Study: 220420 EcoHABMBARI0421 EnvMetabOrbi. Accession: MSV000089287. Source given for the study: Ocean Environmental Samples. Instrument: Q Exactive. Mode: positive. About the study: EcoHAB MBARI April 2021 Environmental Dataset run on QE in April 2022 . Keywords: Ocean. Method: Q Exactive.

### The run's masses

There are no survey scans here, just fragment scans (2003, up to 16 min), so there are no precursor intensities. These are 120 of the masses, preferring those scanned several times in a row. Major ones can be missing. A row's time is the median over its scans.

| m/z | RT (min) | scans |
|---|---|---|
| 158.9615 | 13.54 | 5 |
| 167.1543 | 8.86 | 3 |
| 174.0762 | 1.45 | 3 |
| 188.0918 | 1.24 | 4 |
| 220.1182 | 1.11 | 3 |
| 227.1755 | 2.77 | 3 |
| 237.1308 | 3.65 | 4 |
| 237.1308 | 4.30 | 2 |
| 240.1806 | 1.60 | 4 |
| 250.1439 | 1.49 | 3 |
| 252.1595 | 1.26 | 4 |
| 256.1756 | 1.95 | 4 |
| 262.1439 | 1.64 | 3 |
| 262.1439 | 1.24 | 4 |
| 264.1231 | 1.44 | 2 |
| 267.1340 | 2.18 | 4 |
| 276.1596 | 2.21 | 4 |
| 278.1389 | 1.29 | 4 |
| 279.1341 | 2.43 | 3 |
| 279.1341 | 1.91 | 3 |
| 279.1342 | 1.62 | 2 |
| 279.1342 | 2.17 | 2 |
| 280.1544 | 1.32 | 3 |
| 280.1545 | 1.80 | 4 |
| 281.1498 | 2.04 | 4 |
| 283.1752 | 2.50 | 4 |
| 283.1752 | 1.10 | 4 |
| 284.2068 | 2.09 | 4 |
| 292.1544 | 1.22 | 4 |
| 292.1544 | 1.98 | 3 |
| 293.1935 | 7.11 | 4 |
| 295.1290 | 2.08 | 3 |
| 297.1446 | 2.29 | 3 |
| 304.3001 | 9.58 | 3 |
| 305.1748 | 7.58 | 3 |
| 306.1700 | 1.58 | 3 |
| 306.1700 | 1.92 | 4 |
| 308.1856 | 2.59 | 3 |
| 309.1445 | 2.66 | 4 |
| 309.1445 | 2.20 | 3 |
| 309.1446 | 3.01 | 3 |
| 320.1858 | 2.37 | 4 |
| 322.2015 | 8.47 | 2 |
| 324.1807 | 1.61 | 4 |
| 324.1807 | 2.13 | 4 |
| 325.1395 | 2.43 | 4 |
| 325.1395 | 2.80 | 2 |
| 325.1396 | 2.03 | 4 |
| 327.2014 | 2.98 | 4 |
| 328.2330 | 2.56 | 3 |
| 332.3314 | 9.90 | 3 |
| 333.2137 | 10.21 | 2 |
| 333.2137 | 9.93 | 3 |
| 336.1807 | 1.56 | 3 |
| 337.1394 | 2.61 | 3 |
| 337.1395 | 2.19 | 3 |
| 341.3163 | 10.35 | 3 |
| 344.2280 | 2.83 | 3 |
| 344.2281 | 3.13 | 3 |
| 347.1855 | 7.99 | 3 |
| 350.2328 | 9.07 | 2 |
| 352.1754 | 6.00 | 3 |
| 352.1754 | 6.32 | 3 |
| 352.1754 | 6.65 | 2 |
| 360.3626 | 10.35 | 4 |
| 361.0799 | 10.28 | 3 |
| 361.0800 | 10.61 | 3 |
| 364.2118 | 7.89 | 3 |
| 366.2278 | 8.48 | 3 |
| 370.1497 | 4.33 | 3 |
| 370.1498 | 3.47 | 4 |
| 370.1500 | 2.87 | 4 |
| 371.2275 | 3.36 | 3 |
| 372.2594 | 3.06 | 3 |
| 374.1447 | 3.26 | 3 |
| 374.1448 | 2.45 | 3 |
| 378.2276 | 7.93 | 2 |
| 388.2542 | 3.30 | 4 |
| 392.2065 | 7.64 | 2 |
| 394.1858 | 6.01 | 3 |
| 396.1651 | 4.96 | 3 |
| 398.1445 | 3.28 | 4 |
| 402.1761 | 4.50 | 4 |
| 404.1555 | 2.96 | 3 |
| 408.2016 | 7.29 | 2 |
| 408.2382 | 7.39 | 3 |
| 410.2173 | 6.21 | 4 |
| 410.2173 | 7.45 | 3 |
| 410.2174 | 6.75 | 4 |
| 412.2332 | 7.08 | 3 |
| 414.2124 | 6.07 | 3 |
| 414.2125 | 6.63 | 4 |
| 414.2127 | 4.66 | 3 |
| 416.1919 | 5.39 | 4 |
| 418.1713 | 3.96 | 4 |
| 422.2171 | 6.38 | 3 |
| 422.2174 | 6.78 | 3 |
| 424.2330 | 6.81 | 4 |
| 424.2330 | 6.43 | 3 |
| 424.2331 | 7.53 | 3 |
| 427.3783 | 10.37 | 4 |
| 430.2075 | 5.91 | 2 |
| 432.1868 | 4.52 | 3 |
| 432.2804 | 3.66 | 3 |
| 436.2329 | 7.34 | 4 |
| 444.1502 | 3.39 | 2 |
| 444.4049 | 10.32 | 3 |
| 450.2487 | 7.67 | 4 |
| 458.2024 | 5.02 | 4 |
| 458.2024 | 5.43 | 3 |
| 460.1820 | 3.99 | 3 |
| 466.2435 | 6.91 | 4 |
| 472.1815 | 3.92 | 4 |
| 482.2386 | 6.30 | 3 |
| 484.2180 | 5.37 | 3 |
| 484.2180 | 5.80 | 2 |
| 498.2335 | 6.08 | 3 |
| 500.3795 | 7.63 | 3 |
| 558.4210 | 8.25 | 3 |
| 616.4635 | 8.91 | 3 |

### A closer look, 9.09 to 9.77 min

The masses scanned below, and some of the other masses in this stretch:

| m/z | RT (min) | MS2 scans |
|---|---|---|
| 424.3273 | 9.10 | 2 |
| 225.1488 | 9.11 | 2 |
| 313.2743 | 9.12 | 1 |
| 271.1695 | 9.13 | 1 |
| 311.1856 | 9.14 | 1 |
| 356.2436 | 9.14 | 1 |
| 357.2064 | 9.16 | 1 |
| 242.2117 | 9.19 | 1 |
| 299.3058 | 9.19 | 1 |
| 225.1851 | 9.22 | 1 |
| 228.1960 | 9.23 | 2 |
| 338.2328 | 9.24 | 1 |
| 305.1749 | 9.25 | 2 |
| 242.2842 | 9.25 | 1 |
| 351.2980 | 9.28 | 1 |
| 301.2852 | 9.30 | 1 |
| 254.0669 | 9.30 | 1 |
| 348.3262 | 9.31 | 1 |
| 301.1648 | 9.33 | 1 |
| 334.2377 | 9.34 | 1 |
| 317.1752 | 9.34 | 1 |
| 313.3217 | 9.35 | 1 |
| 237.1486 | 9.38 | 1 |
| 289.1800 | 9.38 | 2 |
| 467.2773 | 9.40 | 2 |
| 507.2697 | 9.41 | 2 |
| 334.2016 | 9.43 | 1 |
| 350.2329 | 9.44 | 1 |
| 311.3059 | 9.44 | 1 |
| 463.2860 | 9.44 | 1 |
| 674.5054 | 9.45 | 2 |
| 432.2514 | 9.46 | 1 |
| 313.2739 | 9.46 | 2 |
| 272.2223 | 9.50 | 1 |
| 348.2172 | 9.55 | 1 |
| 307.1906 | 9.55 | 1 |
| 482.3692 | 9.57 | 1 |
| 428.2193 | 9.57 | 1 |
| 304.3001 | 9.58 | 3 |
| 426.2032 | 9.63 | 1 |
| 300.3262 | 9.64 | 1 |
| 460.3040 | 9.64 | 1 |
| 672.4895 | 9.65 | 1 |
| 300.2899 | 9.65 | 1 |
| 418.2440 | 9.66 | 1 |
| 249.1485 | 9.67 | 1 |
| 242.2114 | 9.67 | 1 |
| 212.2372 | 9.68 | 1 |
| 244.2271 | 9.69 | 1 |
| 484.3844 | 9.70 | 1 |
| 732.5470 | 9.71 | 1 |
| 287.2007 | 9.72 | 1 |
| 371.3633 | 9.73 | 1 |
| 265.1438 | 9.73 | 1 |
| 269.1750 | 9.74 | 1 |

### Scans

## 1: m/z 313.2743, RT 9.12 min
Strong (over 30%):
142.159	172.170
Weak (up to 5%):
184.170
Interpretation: Best ion formula, uncertain: C19H37O3+. A better scan would help confirm this.

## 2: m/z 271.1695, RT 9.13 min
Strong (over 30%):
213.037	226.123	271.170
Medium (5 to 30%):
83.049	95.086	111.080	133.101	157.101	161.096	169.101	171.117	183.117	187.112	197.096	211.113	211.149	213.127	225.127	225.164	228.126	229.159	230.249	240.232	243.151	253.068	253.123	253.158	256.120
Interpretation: The ion is C18H23O2+.

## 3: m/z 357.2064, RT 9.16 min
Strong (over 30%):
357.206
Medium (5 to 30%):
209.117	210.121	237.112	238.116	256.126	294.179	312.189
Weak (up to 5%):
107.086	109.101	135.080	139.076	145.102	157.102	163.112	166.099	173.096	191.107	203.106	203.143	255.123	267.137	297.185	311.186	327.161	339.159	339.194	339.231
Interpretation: Best ion formula, uncertain: C22H29O4+.

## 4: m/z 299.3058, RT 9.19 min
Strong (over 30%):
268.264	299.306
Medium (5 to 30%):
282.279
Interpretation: Tentatively N-[3-(methylamino)propyl]tetradecanamide, CCCCCCCCCCCCCC(=O)NCCCNC or a related isomer (C18H38N2O, [M+H]+).
Fragment ions: 268.264 C17H34NO+ (CH5N lost); 282.279 C18H36NO+ (NH3 lost); 299.306 C18H39N2O+ (precursor)

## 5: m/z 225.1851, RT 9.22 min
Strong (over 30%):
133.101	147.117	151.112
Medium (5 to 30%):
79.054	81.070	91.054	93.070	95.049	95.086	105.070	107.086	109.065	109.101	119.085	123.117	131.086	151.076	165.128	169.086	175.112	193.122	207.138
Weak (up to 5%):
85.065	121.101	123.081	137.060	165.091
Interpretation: Ion C14H25O2+, likely [M+H]+ of C14H24O2; structure open.
Fragment ions: 79.054 C6H7+ (C8H18O2 lost); 81.070 C6H9+ (C8H16O2 lost); 91.054 C7H7+; 93.070 C7H9+ (C7H16O2 lost); 95.049 C6H7O+ (C8H18O lost); 95.086 C7H11+ (C7H14O2 lost); 105.070 C8H9+; 107.086 C8H11+ (C6H14O2 lost); 109.065 C7H9O+ (C7H16O lost); 109.101 C8H13+ (C6H12O2 lost); 119.085 C9H11+; 123.081 C8H11O+ (C6H14O lost); 123.117 C9H15+ (C5H10O2 lost); 147.117 C11H15+; 151.112 C10H15O+ (C4H10O lost); 165.128 C11H17O+ (C3H8O lost)

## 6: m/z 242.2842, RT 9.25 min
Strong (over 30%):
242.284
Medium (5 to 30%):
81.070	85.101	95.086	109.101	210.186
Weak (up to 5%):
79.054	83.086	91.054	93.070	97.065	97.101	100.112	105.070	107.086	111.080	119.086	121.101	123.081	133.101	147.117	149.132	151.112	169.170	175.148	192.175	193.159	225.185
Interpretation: Best ion formula, uncertain: C16H36N+.

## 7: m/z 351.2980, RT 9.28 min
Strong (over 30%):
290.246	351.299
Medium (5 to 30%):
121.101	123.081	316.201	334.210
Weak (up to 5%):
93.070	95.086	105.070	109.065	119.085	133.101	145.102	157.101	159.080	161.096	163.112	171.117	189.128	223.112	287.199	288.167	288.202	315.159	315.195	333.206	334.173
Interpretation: [M+Na]+ of C19H40N2O2; probably N,N-dimethyl-3-(tetradecanoylamino)propan-1-amine oxide, CCCCCCCCCCCCCC(=O)NCCC[N+](C)(C)[O-] or a near isomer. Likely class: Fatty Acyls. Another ion of the same compound would help confirm this.
Fragment ions: 95.086 C7H11+; 121.101 C9H13+; 123.081 C8H11O+; 290.246 C17H33NNaO+ (C2H7NO lost); 351.299 C19H40N2NaO2+ (precursor)

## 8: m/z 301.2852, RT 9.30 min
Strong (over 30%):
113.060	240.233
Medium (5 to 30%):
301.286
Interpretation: Tentatively lauramidopropyl dimethylamine oxide, CCCCCCCCCCCC(=O)NCCC[N+](C)(C)[O-] or a related isomer (C17H36N2O2, [M+H]+).
Candidates for C17H36N2O2 [M+H]+, with the chance of each: lauramidopropyl dimethylamine oxide, CCCCCCCCCCCC(=O)NCCC[N+](C)(C)[O-]: 27%; not listed: 73%
Fragment ions: 113.060 C6H9O2+; 240.233 C15H30NO+ (C2H7NO lost); 301.286 C17H37N2O2+ (precursor)

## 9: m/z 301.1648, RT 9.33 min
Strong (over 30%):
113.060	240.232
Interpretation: Best ion formula, uncertain: C15H25O6+. Another ion of the same compound would help confirm this. Much of the strong signal is not assigned to this ion.

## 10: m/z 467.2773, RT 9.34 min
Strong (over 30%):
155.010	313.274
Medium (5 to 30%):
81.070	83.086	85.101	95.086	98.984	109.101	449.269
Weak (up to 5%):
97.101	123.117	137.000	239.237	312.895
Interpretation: Best ion formula, uncertain: C22H44O8P+. Likely class: Glycerophospholipids.
Fragment ions: 81.070 C6H9+; 83.086 C6H11+; 85.101 C6H13+; 95.086 C7H11+; 97.101 C7H13+; 98.984 H4O4P+; 109.101 C8H13+; 123.117 C9H15+; 155.010 C3H8O5P+; 313.274 C19H37O3+ (C3H7O5P lost)

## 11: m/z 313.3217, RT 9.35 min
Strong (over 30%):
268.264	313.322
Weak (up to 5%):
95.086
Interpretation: [M+H]+ of C19H40N2O; probably N-[3-(dimethylamino)propyl]tetradecanamide, CCCCCCCCCCCCCC(=O)NCCCN(C)C or a near isomer. Likely class: Fatty Acyls.
Fragment ions: 268.264 C17H34NO+ (C2H7N lost); 313.322 C19H41N2O+ (precursor)

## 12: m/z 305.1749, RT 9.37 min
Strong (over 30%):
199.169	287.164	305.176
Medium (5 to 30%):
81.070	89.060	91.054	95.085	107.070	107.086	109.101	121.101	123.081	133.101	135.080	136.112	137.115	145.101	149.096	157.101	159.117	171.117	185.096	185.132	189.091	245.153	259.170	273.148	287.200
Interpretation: The ion is C18H25O4+.
Candidates for C18H24O4 [M+H]+, with the chance of each: C=C1CCC(C2CC(=O)OC2=O)C(=O)CCC2C1CC2(C)C: 20%; CC1=CC(=O)C(C)(CCC(=O)O)C2C3CC4CC12CC4(C)O3: 4%; not listed: 76%
Fragment ions: 81.070 C6H9+; 91.054 C7H7+; 95.085 C7H11+; 107.070 C4H11O3+ (C14H14O lost); 107.086 C8H11+ (C10H14O4 lost); 109.101 C8H13+ (C10H12O4 lost); 121.101 C9H13+ (C9H12O4 lost); 123.081 C8H11O+ (C10H14O3 lost); 133.101 C10H13+ (C8H12O4 lost); 135.080 C9H11O+ (C9H14O3 lost); 145.101 C11H13+ (C7H12O4 lost); 149.096 C10H13O+ (C8H12O3 lost); 157.101 C12H13+ (C6H12O4 lost); 159.117 C12H15+ (C6H10O4 lost); 171.117 C13H15+ (C5H10O4 lost); 185.096 C13H13O+ (C5H12O3 lost); 185.132 C14H17+ (C4H8O4 lost); 189.091 C12H13O2+ (C6H12O2 lost); 245.153 C16H21O2+ (C2H4O2 lost); 259.170 C17H23O2+ (CH2O2 lost); 273.148 C17H21O3+ (CH4O lost); 287.164 C18H23O3+ (H2O lost); 305.176 C18H25O4+ (precursor)

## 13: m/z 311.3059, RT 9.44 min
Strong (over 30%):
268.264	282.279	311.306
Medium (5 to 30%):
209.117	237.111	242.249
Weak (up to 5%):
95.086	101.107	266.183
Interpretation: Ion C19H39N2O+, likely [M+H]+ of C19H38N2O; structure open.
Fragment ions: 242.249 C15H32NO+ (C4H7N lost); 268.264 C17H34NO+ (C2H5N lost); 282.279 C18H36NO+ (CH3N lost); 311.306 C19H39N2O+ (precursor)

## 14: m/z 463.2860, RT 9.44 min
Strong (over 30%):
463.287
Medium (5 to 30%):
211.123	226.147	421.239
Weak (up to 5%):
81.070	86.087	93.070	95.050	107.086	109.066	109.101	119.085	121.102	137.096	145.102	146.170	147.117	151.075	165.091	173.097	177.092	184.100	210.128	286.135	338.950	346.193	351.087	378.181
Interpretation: Losses from the precursor: C3H6 to 421.239. Low-mass fragments fit 151.075 C9H11O2+, 147.117 C11H15+, 137.096 C9H13O+, 119.085 C9H11+, 109.101 C8H13+, 107.086 C8H11+, 93.070 C7H9+, 81.070 C6H9+. No confident formula. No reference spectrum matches.

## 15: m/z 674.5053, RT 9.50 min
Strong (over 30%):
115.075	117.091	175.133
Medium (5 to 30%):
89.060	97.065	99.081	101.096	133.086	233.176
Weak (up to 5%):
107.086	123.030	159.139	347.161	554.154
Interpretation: [M+NH4]+ of C33H68O12, probably PPG (11), CC(O)COC(C)COC(C)COC(C)COC(C)COC(C)COC(C)COC(C)COC(C)COC(C)COC(C)CO. Likely class: Organooxygen compounds.
Candidates for C33H68O12 [M+NH4]+, with the chance of each: PPG (11), CC(O)COC(C)COC(C)COC(C)COC(C)COC(C)COC(C)COC(C)COC(C)COC(C)COC(C)CO: 70%; not listed: 30%
Fragment ions: 89.060 C4H9O2+ (piece *COC(C)CO); 97.065 C6H9O+; 99.081 C6H11O+; 101.096 C6H13O+; 115.075 C6H11O2+; 117.091 C6H13O2+; 133.086 C6H13O3+; 175.133 C9H19O3+

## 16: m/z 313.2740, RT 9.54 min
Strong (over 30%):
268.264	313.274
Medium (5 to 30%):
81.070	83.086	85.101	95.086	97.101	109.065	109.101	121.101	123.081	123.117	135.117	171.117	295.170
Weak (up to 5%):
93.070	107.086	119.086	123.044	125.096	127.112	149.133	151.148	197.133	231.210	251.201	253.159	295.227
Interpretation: Best ion formula, uncertain: C19H37O3+.

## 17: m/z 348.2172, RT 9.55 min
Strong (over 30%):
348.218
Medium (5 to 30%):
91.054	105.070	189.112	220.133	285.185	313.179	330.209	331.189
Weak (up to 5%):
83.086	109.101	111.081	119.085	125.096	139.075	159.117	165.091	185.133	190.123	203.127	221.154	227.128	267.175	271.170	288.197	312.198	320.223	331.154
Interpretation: The ion is C20H30NO4+.
Fragment ions: 83.086 C6H11+; 91.054 C7H7+; 105.070 C8H9+; 109.101 C8H13+; 111.081 C7H11O+; 119.085 C9H11+; 125.096 C8H13O+; 139.075 C8H11O2+; 159.117 C12H15+ (C8H15NO4 lost); 165.091 C10H13O2+ (C10H17NO2 lost); 185.133 C14H17+ (C6H13NO4 lost); 189.112 C9H17O4+ (C11H13N lost); 190.123 C12H16NO+ (C8H14O3 lost); 203.127 C10H19O4+ (C10H11N lost); 220.133 C13H18NO2+ (C7H12O2 lost); 221.154 C14H21O2+ (C6H9NO2 lost); 227.128 C12H19O4+ (C8H11N lost); 267.175 C19H23O+; 271.170 C18H23O2+ (C2H7NO2 lost); 285.185 C19H25O2+ (CH5NO2 lost); 288.197 C18H26NO2+ (C2H4O2 lost); 313.179 C20H25O3+ (H2O + NH3 lost); 320.223 C19H30NO3+ (CO lost); 348.218 C20H30NO4+ (precursor)

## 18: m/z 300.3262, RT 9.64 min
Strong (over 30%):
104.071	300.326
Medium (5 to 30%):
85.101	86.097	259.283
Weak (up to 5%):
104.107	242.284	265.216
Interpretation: Low-mass fragments fit 86.097 C5H12N+, 85.101 C6H13+. No confident formula. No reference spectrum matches.

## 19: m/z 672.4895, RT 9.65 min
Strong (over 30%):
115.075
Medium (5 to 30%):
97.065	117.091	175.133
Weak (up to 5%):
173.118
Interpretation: Ion C33H70NO12+, likely [M+NH4]+ of C33H66O12; structure open.
Candidates for C33H66O12 [M+NH4]+, with the chance of each: CC(O)COC(C)COC(C)COC(C)COC(C)COC(C)COC(C)COC(C)COC(C)COC(C)COCC1CO1 (in silico): 13%; not listed: 87%
Fragment ions: 97.065 C6H9O+; 115.075 C6H11O2+; 117.091 C6H13O2+; 173.118 C9H17O3+; 175.133 C9H19O3+

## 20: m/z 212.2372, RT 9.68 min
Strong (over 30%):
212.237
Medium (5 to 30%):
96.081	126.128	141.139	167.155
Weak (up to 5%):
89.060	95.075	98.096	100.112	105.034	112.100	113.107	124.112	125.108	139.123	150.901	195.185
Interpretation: The ion is C14H30N+.

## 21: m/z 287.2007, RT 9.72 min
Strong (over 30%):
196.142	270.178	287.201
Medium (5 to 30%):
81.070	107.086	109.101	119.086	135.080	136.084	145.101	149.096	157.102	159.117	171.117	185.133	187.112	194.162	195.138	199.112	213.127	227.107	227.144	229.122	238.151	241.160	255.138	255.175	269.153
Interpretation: Best ion formula, uncertain: C19H27O2+.

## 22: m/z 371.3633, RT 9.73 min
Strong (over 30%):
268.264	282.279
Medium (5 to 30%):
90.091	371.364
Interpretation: Tentatively CCCCCCCCCCCCCCC(=O)NCCC[N+](C)(C)CCO or a related isomer (C22H47N2O2, [M]+).
Candidates for C22H47N2O2 [M]+, with the chance of each: CCCCCCCCCCCCCCC(=O)NCCC[N+](C)(C)CCO: 17%; CCCCCCCCCCCCCCCC(=O)NCC[N+](C)(C)CCO (in silico): 3%; not listed: 80%
Fragment ions: 90.091 C4H12NO+; 268.264 C17H34NO+ (C5H13NO lost); 282.279 C18H36NO+ (C4H11NO lost); 371.364 C22H47N2O2+ (precursor)

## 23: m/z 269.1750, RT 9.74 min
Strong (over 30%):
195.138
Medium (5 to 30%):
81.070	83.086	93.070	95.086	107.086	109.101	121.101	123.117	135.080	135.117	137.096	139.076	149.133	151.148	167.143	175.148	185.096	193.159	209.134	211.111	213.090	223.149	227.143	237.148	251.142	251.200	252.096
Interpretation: Ion C15H25O4+, likely [M+H]+ of C15H24O4; structure open.
Fragment ions: 81.070 C6H9+ (C9H16O4 lost); 83.086 C6H11+ (C9H14O4 lost); 93.070 C7H9+ (C8H16O4 lost); 95.086 C7H11+ (C8H14O4 lost); 107.086 C8H11+ (C7H14O4 lost); 109.101 C8H13+ (C7H12O4 lost); 121.101 C9H13+ (C6H12O4 lost); 123.117 C9H15+ (C6H10O4 lost); 135.080 C9H11O+ (C6H14O3 lost); 135.117 C10H15+ (C5H10O4 lost); 137.096 C9H13O+ (C6H12O3 lost); 139.076 C8H11O2+ (C7H14O2 lost); 149.133 C11H17+ (C4H8O4 lost); 151.148 C11H19+ (C4H6O4 lost); 167.143 C11H19O+ (C4H6O3 lost); 175.148 C13H19+ (C2H6O4 lost); 185.096 C13H13O+; 193.159 C13H21O+ (C2H4O3 lost); 195.138 C12H19O2+ (C3H6O2 lost); 237.148 C14H21O3+ (CH4O lost)

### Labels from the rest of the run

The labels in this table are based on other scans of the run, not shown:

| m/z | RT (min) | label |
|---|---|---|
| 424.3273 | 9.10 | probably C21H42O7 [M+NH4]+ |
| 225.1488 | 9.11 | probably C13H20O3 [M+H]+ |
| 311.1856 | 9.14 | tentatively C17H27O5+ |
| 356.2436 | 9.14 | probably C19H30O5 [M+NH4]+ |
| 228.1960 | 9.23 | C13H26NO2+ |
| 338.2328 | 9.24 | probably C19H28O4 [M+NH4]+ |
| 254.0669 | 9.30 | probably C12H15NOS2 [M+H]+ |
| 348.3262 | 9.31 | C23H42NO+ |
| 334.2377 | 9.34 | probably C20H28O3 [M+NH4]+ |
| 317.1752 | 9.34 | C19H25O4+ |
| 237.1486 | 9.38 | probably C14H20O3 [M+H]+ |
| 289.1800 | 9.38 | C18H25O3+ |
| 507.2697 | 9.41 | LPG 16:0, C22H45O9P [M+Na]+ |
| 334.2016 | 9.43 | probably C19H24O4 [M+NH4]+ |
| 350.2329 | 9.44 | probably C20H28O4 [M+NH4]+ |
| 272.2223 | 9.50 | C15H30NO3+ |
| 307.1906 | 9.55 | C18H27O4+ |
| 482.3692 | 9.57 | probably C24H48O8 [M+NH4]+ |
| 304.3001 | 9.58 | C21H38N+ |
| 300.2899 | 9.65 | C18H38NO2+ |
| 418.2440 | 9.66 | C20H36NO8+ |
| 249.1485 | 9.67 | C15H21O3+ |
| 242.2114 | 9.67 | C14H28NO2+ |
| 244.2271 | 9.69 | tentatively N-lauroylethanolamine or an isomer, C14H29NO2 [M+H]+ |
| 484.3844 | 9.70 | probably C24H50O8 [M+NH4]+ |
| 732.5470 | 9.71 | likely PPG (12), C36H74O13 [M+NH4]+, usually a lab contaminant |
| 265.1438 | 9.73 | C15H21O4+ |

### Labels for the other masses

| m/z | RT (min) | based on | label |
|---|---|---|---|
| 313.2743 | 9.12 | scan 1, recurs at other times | tentatively C19H37O3+ (perhaps background, or a peak's tail) |
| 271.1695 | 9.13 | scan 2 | probably C18H23O2+ |
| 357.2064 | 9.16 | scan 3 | tentatively C22H29O4+ |
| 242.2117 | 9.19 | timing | probably [M+NH4]+ of the molecule that gives 225.1851 (C14H24O2) |
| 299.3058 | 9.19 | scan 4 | tentatively N-[3-(methylamino)propyl]tetradecanamide or an isomer, C18H38N2O [M+H]+, usually a lab contaminant |
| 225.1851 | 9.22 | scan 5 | probably C14H24O2 [M+H]+ |
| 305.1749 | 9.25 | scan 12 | C18H25O4+ |
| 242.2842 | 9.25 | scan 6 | tentatively C16H36N+ |
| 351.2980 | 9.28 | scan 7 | likely N,N-dimethyl-3-(tetradecanoylamino)propan-1-amine oxide or an isomer, C19H40N2O2 [M+Na]+, usually a lab contaminant |
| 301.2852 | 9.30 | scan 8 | tentatively lauramidopropyl dimethylamine oxide or an isomer, C17H36N2O2 [M+H]+, usually a lab contaminant |
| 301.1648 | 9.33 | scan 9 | tentatively C15H25O6+ (the spectrum may be mixed) |
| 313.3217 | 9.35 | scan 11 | likely N-[3-(dimethylamino)propyl]tetradecanamide or an isomer, C19H40N2O [M+H]+, usually a lab contaminant |
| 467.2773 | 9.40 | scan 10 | tentatively C22H44O8P+ |
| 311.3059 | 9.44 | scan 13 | probably C19H38N2O [M+H]+ |
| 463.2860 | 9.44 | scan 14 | unknown |
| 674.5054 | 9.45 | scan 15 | likely PPG (11), C33H68O12 [M+NH4]+, usually a lab contaminant |
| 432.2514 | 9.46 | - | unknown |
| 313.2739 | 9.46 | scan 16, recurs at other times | tentatively C19H37O3+ (perhaps background, or a peak's tail) |
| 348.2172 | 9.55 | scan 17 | C20H30NO4+ |
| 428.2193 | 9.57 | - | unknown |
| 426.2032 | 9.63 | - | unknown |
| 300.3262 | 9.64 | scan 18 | unknown |
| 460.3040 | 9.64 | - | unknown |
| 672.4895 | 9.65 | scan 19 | probably C33H66O12 [M+NH4]+ |
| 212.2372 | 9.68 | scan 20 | probably C14H30N+ |
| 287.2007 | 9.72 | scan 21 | tentatively C19H27O2+ |
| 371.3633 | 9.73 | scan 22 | tentatively CCCCCCCCCCCCCCC(=O)NCCC[N+](C)(C)CCO or an isomer, C22H47N2O2 [M]+ |
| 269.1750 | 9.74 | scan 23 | probably C15H24O4 [M+H]+ |

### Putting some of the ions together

- At 9.22 min, 2 masses probably come from one molecule, C14H24O2: 225.1851 [M+H]+ and 242.2117 [M+NH4]+.